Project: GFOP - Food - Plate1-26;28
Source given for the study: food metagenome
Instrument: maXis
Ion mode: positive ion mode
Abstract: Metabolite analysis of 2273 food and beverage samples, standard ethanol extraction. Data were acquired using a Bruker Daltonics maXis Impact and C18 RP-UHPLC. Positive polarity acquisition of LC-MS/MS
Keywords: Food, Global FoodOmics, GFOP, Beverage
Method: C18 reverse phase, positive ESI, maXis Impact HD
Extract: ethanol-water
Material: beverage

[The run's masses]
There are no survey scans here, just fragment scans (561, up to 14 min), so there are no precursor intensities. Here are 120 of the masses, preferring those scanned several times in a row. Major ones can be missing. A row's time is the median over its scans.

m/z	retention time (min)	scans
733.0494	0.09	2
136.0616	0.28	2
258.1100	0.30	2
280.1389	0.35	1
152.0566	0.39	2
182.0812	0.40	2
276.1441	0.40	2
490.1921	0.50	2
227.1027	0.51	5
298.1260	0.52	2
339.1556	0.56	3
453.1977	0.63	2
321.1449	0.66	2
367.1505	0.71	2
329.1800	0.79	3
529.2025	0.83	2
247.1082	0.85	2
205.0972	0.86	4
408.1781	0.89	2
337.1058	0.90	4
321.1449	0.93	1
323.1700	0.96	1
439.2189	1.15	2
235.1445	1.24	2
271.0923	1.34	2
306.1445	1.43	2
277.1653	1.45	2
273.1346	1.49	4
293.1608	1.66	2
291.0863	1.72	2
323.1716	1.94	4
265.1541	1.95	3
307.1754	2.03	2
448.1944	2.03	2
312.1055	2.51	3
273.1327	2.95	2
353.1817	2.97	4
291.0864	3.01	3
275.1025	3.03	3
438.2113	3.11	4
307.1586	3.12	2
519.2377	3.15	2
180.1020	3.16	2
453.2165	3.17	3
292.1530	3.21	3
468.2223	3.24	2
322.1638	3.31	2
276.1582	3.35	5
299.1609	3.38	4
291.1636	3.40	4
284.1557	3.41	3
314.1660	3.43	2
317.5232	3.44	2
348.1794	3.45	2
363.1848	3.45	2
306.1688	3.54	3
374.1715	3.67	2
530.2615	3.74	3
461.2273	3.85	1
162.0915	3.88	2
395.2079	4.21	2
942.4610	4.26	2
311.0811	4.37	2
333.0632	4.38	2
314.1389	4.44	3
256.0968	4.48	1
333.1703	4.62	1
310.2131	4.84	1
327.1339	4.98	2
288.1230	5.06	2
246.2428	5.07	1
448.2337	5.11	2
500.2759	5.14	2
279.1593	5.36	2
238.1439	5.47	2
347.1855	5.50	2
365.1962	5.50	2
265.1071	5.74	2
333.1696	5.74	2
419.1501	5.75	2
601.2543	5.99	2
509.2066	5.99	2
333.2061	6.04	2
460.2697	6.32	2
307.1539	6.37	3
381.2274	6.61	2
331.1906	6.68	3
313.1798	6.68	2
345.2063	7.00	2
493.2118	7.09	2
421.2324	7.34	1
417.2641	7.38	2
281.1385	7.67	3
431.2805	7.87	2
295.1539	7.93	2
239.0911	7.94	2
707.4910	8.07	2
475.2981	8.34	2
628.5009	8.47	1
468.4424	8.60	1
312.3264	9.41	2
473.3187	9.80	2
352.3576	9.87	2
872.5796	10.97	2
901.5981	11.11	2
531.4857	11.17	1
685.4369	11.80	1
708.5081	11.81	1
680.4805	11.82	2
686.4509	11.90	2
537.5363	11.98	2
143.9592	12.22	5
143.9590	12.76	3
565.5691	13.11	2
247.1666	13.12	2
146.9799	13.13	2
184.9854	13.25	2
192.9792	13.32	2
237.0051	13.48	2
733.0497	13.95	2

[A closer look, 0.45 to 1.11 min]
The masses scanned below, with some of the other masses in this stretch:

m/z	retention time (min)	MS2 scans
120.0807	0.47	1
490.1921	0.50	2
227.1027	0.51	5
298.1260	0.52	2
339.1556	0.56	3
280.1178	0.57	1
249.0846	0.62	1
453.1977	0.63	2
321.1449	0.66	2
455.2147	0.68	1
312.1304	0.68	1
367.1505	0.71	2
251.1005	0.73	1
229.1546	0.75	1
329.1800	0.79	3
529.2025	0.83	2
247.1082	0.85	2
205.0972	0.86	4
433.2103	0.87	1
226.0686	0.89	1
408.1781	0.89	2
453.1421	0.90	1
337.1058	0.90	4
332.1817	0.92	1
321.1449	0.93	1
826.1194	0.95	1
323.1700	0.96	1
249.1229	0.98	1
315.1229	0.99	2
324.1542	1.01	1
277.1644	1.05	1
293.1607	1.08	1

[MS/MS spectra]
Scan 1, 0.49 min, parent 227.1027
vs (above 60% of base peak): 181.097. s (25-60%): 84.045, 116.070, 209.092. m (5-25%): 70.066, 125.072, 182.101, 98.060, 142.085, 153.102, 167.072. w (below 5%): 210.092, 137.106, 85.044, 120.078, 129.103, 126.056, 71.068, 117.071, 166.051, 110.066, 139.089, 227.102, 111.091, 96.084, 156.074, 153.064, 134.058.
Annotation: Tentatively Cyclo(Pro-Glu), O=C(O)CCC1NC(=O)C2CCCN2C1=O or a related isomer (C10H14N2O4, [M+H]+). Class: Carboxylic acids and derivatives.
Peak assignments: 70.066: C4H8N+ (C6H7NO4 lost); 84.045: C4H6NO+ (C6H9NO3 lost); 98.060: C5H8NO+ (C5H7NO3 lost); 116.070: C5H10NO2+ (C5H5NO2 lost); 153.102: C8H13N2O+ (C2H2O3 lost); 181.097: C9H13N2O2+ (CH2O2 lost); 209.092: C10H13N2O3+ (H2O lost); 227.102: C10H15N2O4+ (precursor)

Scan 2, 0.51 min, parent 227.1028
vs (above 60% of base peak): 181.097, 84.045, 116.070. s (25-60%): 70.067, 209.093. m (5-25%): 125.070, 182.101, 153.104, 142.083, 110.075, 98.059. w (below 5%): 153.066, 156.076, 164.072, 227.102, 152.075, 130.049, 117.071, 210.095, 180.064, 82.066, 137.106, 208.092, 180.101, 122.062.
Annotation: Tentatively Cyclo(Pro-Glu), O=C(O)CCC1NC(=O)C2CCCN2C1=O or a related isomer (C10H14N2O4, [M+H]+).
Peak assignments: 84.045: C4H6NO+ (C6H9NO3 lost); 98.059: C5H8NO+ (C5H7NO3 lost); 116.070: C5H10NO2+ (C5H5NO2 lost); 125.070: C6H9N2O+ (C4H6O3 lost); 153.066: C7H9N2O2+ (C3H6O2 lost); 181.097: C9H13N2O2+ (CH2O2 lost); 209.093: C10H13N2O3+ (H2O lost); 227.102: C10H15N2O4+ (precursor)

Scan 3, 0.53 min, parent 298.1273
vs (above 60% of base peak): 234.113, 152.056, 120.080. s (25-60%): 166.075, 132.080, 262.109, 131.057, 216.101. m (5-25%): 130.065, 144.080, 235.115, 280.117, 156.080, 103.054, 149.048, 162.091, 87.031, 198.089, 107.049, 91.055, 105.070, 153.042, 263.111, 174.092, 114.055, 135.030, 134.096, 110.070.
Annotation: C14H20NO6+; most likely C14H19NO6 as [M+H]+. No structure assigned. A better scan would help confirm this.
Peak assignments: 103.054: C8H7+ (C6H13NO6 lost); 105.070: C8H9+ (C6H11NO6 lost); 107.049: C7H7O+ (C7H13NO5 lost); 114.055: C5H8NO2+ (C9H12O4 lost); 120.080: C8H10N+ (C6H10O6 lost); 130.065: C9H8N+ (C5H12O6 lost); 132.080: C9H10N+ (C5H10O6 lost); 134.096: C9H12N+ (C5H8O6 lost); 144.080: C10H10N+ (C4H10O6 lost); 149.048: C8H7NO2+•; 152.056: C4H10NO5+ (C10H10O lost); 156.080: C11H10N+; 162.091: C10H12NO+ (C4H8O5 lost); 216.101: C13H14NO2+; 280.117: C14H18NO5+ (H2O lost)
Chance of each structure for C14H19NO6 [M+H]+: 18% O=C(O)C(Cc1ccccc1)NCC1(O)OCC(O)C1O; 3% O=CC(NC(Cc1ccccc1)C(=O)O)C(O)C(O)CO (in silico); 79% not listed

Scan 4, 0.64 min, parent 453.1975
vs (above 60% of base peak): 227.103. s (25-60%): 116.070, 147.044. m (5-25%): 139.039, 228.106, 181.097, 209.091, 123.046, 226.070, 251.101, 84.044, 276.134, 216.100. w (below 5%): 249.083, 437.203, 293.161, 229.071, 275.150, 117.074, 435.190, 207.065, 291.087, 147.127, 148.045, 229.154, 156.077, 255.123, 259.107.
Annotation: Best ion formula, uncertain: C20H29N4O8+.
Peak assignments: 84.044: C4H6NO+; 116.070: C5H10NO2+; 139.039: C7H7O3+; 147.044: C9H7O2+; 181.097: C9H13N2O2+; 209.091: C10H13N2O3+; 226.070: C10H12NO5+; 227.103: C10H15N2O4+; 249.083: C7H13N4O6+; 275.150: C14H19N4O2+ (C6H10O6 lost); 276.134: C14H18N3O3+ (C6H11NO5 lost); 293.161: C14H21N4O3+ (C6H8O5 lost)

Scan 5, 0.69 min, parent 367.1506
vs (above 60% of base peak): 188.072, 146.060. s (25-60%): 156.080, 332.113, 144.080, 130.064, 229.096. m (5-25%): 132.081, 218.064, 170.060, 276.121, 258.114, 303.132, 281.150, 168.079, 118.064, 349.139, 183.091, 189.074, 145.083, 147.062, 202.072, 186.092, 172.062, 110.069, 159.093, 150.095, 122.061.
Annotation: Likely 1-beta-D-Glucopyranosyl-L-tryptophan, NC(Cc1cn(C2OC(CO)C(O)C(O)C2O)c2ccccc12)C(=O)O (C17H22N2O7, [M+H]+).
Peak assignments: 118.064: C8H8N+; 122.061: C7H8NO+; 130.064: C9H8N+ indolylmethyl (quinolinium); 132.081: C9H10N+; 144.080: C10H10N+; 146.060: C9H8NO+; 156.080: C11H10N+; 168.079: C9H12O3+•; 170.060: C11H8NO+ (C6H15NO6 lost); 183.091: C12H11N2+ (C5H12O7 lost); 186.092: C12H12NO+ (C5H11NO6 lost); 229.096: C13H13N2O2+ (C4H10O5 lost); 281.150: C14H21N2O4+ (C3H2O3 lost); 303.132: C13H21NO7+•; 332.113: C17H18NO6+ (H2O + NH3 lost); 349.139: C17H21N2O6+ (H2O lost)
Chance of each structure for C17H22N2O7 [M+H]+: 70% 1-beta-D-Glucopyranosyl-L-tryptophan, NC(Cc1cn(C2OC(CO)C(O)C(O)C2O)c2ccccc12)C(=O)O; 9% Tryptophan 2-C-mannoside, NC(Cc1c(C2OC(CO)C(O)C(O)C2O)[nH]c2ccccc12)C(=O)O; 21% not listed

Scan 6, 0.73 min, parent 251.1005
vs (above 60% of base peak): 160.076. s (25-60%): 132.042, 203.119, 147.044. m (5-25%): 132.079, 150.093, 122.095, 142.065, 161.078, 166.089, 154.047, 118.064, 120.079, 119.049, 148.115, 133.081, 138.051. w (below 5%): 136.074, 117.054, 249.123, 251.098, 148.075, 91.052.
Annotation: Best ion formula, uncertain: C10H16N2NaO4+. This ion alone may not settle the call.
Peak assignments: 117.054: C5H9O3+ (C5H7N2NaO lost); 119.049: C8H7O+; 132.042: C6H7NNaO+ (C4H9NO3 lost); 132.079: C7H11NNa+ (C3H5NO4 lost); 136.074: C6H11NNaO+ (C4H5NO3 lost); 147.044: C9H7O2+; 148.075: C9H10NO+; 154.047: C5H9NNaO3+ (C5H7NO lost); 160.076: C10H10NO+; 251.098: C10H16N2NaO4+ (precursor)

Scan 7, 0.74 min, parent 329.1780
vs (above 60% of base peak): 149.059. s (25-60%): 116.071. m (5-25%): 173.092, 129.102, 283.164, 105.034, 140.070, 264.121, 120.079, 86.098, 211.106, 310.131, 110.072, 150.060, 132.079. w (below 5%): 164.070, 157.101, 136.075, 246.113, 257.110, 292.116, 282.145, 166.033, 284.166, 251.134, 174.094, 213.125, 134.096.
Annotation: By mass alone: 173.092 C7H13N2O3+, 129.102 C6H13N2O+, 116.071 C5H10NO2+.

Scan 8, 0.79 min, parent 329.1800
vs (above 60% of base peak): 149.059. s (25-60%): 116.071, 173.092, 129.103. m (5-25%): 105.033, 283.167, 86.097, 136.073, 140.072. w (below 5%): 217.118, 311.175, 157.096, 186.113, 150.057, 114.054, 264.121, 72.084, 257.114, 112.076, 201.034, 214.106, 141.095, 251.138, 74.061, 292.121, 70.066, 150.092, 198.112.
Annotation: By mass alone: 173.092 C7H13N2O3+, 116.071 C5H10NO2+, 86.097 C5H12N+.

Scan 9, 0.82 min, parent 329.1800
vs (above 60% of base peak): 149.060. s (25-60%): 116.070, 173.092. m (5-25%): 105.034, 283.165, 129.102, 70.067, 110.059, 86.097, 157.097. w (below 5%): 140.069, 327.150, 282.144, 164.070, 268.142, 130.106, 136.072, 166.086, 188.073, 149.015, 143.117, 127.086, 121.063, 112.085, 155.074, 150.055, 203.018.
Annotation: By mass alone: 173.092 C7H13N2O3+, 157.097 C7H13N2O2+, 116.070 C5H10NO2+, 86.097 C5H12N+.

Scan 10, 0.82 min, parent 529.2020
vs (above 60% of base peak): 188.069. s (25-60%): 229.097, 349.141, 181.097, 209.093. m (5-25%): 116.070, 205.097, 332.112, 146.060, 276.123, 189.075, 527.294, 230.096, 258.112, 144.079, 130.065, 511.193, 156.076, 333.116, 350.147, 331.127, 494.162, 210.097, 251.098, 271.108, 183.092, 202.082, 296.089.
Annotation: C23H33N2O12+; most likely C23H32N2O12 as [M+H]+. No structure assigned.
Peak assignments: 116.070: C5H10NO2+; 130.065: C9H8N+; 146.060: C9H8NO+; 181.097: C9H13N2O2+; 183.092: C12H11N2+; 205.097: C11H13N2O2+; 209.093: C10H13N2O3+; 229.097: C13H13N2O2+; 230.096: C17H12N+; 258.112: C15H16NO3+; 271.108: C15H15N2O3+; 276.123: C15H18NO4+; 331.127: C17H19N2O5+ (C6H14O7 lost); 332.112: C17H18NO6+ (C6H15NO6 lost); 511.193: C23H31N2O11+ (H2O lost)

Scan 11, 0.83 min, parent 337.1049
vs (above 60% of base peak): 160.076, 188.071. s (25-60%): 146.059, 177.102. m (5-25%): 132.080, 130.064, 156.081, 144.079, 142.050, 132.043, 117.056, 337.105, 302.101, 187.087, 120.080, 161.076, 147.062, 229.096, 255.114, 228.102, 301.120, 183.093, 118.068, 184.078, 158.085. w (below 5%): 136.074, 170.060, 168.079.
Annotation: Composition C18H18NaO5+; not identified further. This ion alone may not settle the call. Much of the strong signal is not assigned to this ion.

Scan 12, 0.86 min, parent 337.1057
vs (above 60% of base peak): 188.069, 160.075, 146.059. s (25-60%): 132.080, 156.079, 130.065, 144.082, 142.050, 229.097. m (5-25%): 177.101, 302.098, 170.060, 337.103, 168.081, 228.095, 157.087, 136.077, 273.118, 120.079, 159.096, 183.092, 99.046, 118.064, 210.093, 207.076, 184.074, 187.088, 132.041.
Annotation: Best ion formula, uncertain: C18H18NaO5+. This ion alone may not settle the call. Much of the strong signal is not assigned to this ion.

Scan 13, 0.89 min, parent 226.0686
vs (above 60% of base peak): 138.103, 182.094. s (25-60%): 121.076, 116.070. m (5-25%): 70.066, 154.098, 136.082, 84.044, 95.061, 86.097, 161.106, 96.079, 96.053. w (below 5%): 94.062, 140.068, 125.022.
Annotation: By mass alone: 121.076 C7H9N2+.

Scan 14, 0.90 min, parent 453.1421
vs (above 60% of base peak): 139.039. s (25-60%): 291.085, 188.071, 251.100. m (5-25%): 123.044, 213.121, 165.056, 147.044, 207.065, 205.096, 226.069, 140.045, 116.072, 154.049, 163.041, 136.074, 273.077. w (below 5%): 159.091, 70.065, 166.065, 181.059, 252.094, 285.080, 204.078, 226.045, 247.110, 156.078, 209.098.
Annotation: By mass alone: 154.049 C7H8NO3+, 139.039 C7H7O3+, 123.044 C7H7O2+.

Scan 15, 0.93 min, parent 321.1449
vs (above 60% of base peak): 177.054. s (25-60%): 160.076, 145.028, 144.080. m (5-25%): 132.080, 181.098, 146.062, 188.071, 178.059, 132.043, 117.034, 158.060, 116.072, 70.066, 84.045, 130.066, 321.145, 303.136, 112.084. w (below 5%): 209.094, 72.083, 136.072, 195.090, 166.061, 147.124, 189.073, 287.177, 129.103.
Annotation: C16H21N2O5+; most likely C16H20N2O5 as [M+H]+. No structure assigned.
Peak assignments: 84.045: C4H6NO+; 117.034: C8H5O+; 130.066: C9H8N+ (C7H13NO5 lost); 132.080: C9H10N+ (C7H11NO5 lost); 144.080: C10H10N+ (C6H11NO5 lost); 145.028: C9H5O2+ (C7H16N2O3 lost); 158.060: C10H8NO+ (C6H13NO4 lost); 160.076: C10H10NO+ (C6H11NO4 lost); 177.054: C10H9O3+ (C6H12N2O2 lost); 181.098: C9H13N2O2+ (C7H8O3 lost); 188.071: C11H10NO2+ (C5H11NO3 lost); 321.145: C16H21N2O5+ (precursor)

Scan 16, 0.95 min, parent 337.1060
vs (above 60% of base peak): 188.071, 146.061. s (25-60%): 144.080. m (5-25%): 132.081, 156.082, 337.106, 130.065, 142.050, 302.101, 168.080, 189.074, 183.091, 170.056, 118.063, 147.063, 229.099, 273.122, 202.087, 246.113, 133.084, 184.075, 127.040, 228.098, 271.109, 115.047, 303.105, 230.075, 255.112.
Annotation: Best ion formula, uncertain: C18H18NaO5+. This ion alone may not settle the call. Much of the strong signal is not assigned to this ion.

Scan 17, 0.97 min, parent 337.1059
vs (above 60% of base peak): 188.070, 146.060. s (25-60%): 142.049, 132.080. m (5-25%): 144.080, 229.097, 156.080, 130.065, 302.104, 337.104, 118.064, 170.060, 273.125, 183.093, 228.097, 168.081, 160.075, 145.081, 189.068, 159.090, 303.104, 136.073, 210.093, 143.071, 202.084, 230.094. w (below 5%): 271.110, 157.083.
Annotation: By mass alone: 168.081 C12H10N+, 142.049 C6H8NO3+, 132.080 C9H10N+, 130.065 C9H8N+.

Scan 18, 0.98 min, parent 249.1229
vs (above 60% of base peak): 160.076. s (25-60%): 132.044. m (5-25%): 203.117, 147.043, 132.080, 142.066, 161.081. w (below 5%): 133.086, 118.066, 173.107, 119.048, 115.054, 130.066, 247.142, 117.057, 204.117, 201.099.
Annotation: C13H17N2O3+; most likely C13H16N2O3 as [M+H]+. No structure assigned. Class: Indoles and derivatives.
Peak assignments: 132.044: C8H6NO+ (C5H11NO2 lost); 132.080: C9H10N+ (C4H7NO3 lost); 142.066: C10H8N+ (C3H9NO3 lost); 147.043: C9H7O2+ (C4H10N2O lost); 160.076: C10H10NO+ (C3H7NO2 lost); 203.117: C12H15N2O+ (CH2O2 lost)
Chance of each structure for C13H16N2O3 [M+H]+: 13% CC(NCCc1c[nH]c2ccc(O)cc12)C(=O)O; 7% CC(O)C(=O)NCCc1c[nH]c2ccc(O)cc12 (in silico); 80% not listed

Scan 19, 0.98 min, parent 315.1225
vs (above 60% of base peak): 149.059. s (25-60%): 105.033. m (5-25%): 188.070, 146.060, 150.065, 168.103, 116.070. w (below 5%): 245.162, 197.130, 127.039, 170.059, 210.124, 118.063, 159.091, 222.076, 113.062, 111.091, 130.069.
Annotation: Likely Diethylene glycol dibenzoate, O=C(OCCOCCOC(=O)c1ccccc1)c1ccccc1 (C18H18O5, [M+H]+). A better scan would help confirm this.
Peak assignments: 105.033: C7H5O+ benzoyl; 149.059: C9H9O2+ (C9H10O3 lost)
Chance of each structure for C18H18O5 [M+H]+: 77% Diethylene glycol dibenzoate, O=C(OCCOCCOC(=O)c1ccccc1)c1ccccc1; 23% not listed

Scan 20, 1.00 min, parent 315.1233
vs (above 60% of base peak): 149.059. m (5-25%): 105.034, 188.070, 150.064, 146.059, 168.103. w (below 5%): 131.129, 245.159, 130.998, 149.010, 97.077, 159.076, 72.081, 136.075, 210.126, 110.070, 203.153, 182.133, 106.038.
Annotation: Likely Diethylene glycol dibenzoate, O=C(OCCOCCOC(=O)c1ccccc1)c1ccccc1 (C18H18O5, [M+H]+). A better scan would help confirm this.
Peak assignments: 105.034: C7H5O+ benzoyl; 130.998: C4H3O5+ (C14H16 lost); 149.059: C9H9O2+ (C9H10O3 lost)
Chance of each structure for C18H18O5 [M+H]+: 77% Diethylene glycol dibenzoate, O=C(OCCOCCOC(=O)c1ccccc1)c1ccccc1; 23% not listed

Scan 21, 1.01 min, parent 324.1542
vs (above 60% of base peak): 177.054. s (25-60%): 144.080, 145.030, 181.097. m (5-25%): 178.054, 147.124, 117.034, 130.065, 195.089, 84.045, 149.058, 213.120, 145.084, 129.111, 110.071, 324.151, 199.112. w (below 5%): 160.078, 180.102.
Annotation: C15H22N3O5+; most likely C15H21N3O5 as [M+H]+. No structure assigned.
Peak assignments: 84.045: C4H6NO+; 110.071: C5H8N3+; 117.034: C8H5O+; 130.065: C9H8N+ (C6H14N2O5 lost); 144.080: C10H10N+ (C5H12N2O5 lost); 177.054: C10H9O3+ (C5H13N3O2 lost); 180.102: C10H14NO2+ (C5H8N2O3 lost); 181.097: C9H13N2O2+ (C6H9NO3 lost); 195.089: C10H13NO3+•; 199.112: C14H15O+ (CH7N3O4 lost)
Chance of each structure for C15H21N3O5 [M+H]+: 22% O=C1CCC(C(=O)N2CCCC2C(=O)N2CCCC2C(=O)O)N1 (in silico); 78% not listed

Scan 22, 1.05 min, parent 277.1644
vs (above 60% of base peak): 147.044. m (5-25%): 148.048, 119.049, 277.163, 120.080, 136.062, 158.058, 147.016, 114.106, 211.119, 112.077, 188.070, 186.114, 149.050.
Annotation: Likely Coumaroyl agmatine, NC(N)=NCCCCNC(=O)C=Cc1ccc(O)cc1 (C14H20N4O2, [M+H]+).
Peak assignments: 119.049: C8H7O+ (C6H14N4O lost); 147.044: C9H7O2+ coumaroyl acylium; 188.070: C11H10NO2+ (C3H11N3 lost); 211.119: C9H15N4O2+ (C5H6 lost); 277.163: C14H21N4O2+ (precursor)
Chance of each structure for C14H20N4O2 [M+H]+: 79% Coumaroyl agmatine, NC(N)=NCCCCNC(=O)C=Cc1ccc(O)cc1; 21% not listed

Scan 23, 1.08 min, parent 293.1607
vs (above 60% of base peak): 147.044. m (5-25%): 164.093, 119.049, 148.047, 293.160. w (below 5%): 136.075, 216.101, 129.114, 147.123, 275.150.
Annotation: [M+H]+ of C14H20N4O3; best candidate, uncertain: N=C(N)NCC(O)CCNC(=O)C=Cc1ccc(O)cc1.
Peak assignments: 119.049: C8H7O+ (C6H14N4O2 lost); 147.044: C9H7O2+ (C5H14N4O lost); 293.160: C14H21N4O3+ (precursor)
Chance of each structure for C14H20N4O3 [M+H]+: 54% N=C(N)NCC(O)CCNC(=O)C=Cc1ccc(O)cc1; 3% NC(N)=NCCC(O)CNC(=O)C=Cc1ccc(O)cc1; 43% not listed

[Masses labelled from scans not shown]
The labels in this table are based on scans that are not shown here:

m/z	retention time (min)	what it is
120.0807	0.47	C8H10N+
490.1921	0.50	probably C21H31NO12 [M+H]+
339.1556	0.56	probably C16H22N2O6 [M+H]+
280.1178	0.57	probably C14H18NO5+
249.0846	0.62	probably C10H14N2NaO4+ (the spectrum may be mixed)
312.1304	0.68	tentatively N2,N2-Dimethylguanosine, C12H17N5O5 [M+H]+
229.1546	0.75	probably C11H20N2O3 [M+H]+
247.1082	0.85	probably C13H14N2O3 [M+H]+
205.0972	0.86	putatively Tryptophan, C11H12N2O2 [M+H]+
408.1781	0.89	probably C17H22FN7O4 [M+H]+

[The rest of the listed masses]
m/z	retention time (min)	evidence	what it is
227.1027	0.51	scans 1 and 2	tentatively Cyclo(Pro-Glu) or an isomer, C10H14N2O4 [M+H]+
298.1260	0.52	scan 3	probably C14H19NO6 [M+H]+
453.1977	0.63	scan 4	tentatively C20H29N4O8+
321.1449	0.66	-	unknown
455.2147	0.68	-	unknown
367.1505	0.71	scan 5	likely 1-beta-D-Glucopyranosyl-L-tryptophan, C17H22N2O7 [M+H]+
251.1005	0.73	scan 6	tentatively C10H16N2NaO4+
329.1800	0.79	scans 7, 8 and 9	unknown
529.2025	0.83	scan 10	probably C23H32N2O12 [M+H]+
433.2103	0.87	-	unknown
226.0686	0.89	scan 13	unknown
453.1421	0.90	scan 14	unknown
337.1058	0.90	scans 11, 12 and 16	probably C18H18NaO5+ (the spectrum may be mixed)
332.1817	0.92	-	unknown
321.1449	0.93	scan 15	probably C16H20N2O5 [M+H]+
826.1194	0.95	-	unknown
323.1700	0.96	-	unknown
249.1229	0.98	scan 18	probably C13H16N2O3 [M+H]+
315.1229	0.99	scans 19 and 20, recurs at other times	likely Diethylene glycol dibenzoate, C18H18O5 [M+H]+, usually a lab contaminant (perhaps background, or a peak's tail)
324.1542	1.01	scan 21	probably C15H21N3O5 [M+H]+
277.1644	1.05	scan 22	likely Coumaroyl agmatine, C14H20N4O2 [M+H]+
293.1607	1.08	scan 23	tentatively N=C(N)NCC(O)CCNC(=O)C=Cc1ccc(O)cc1, C14H20N4O3 [M+H]+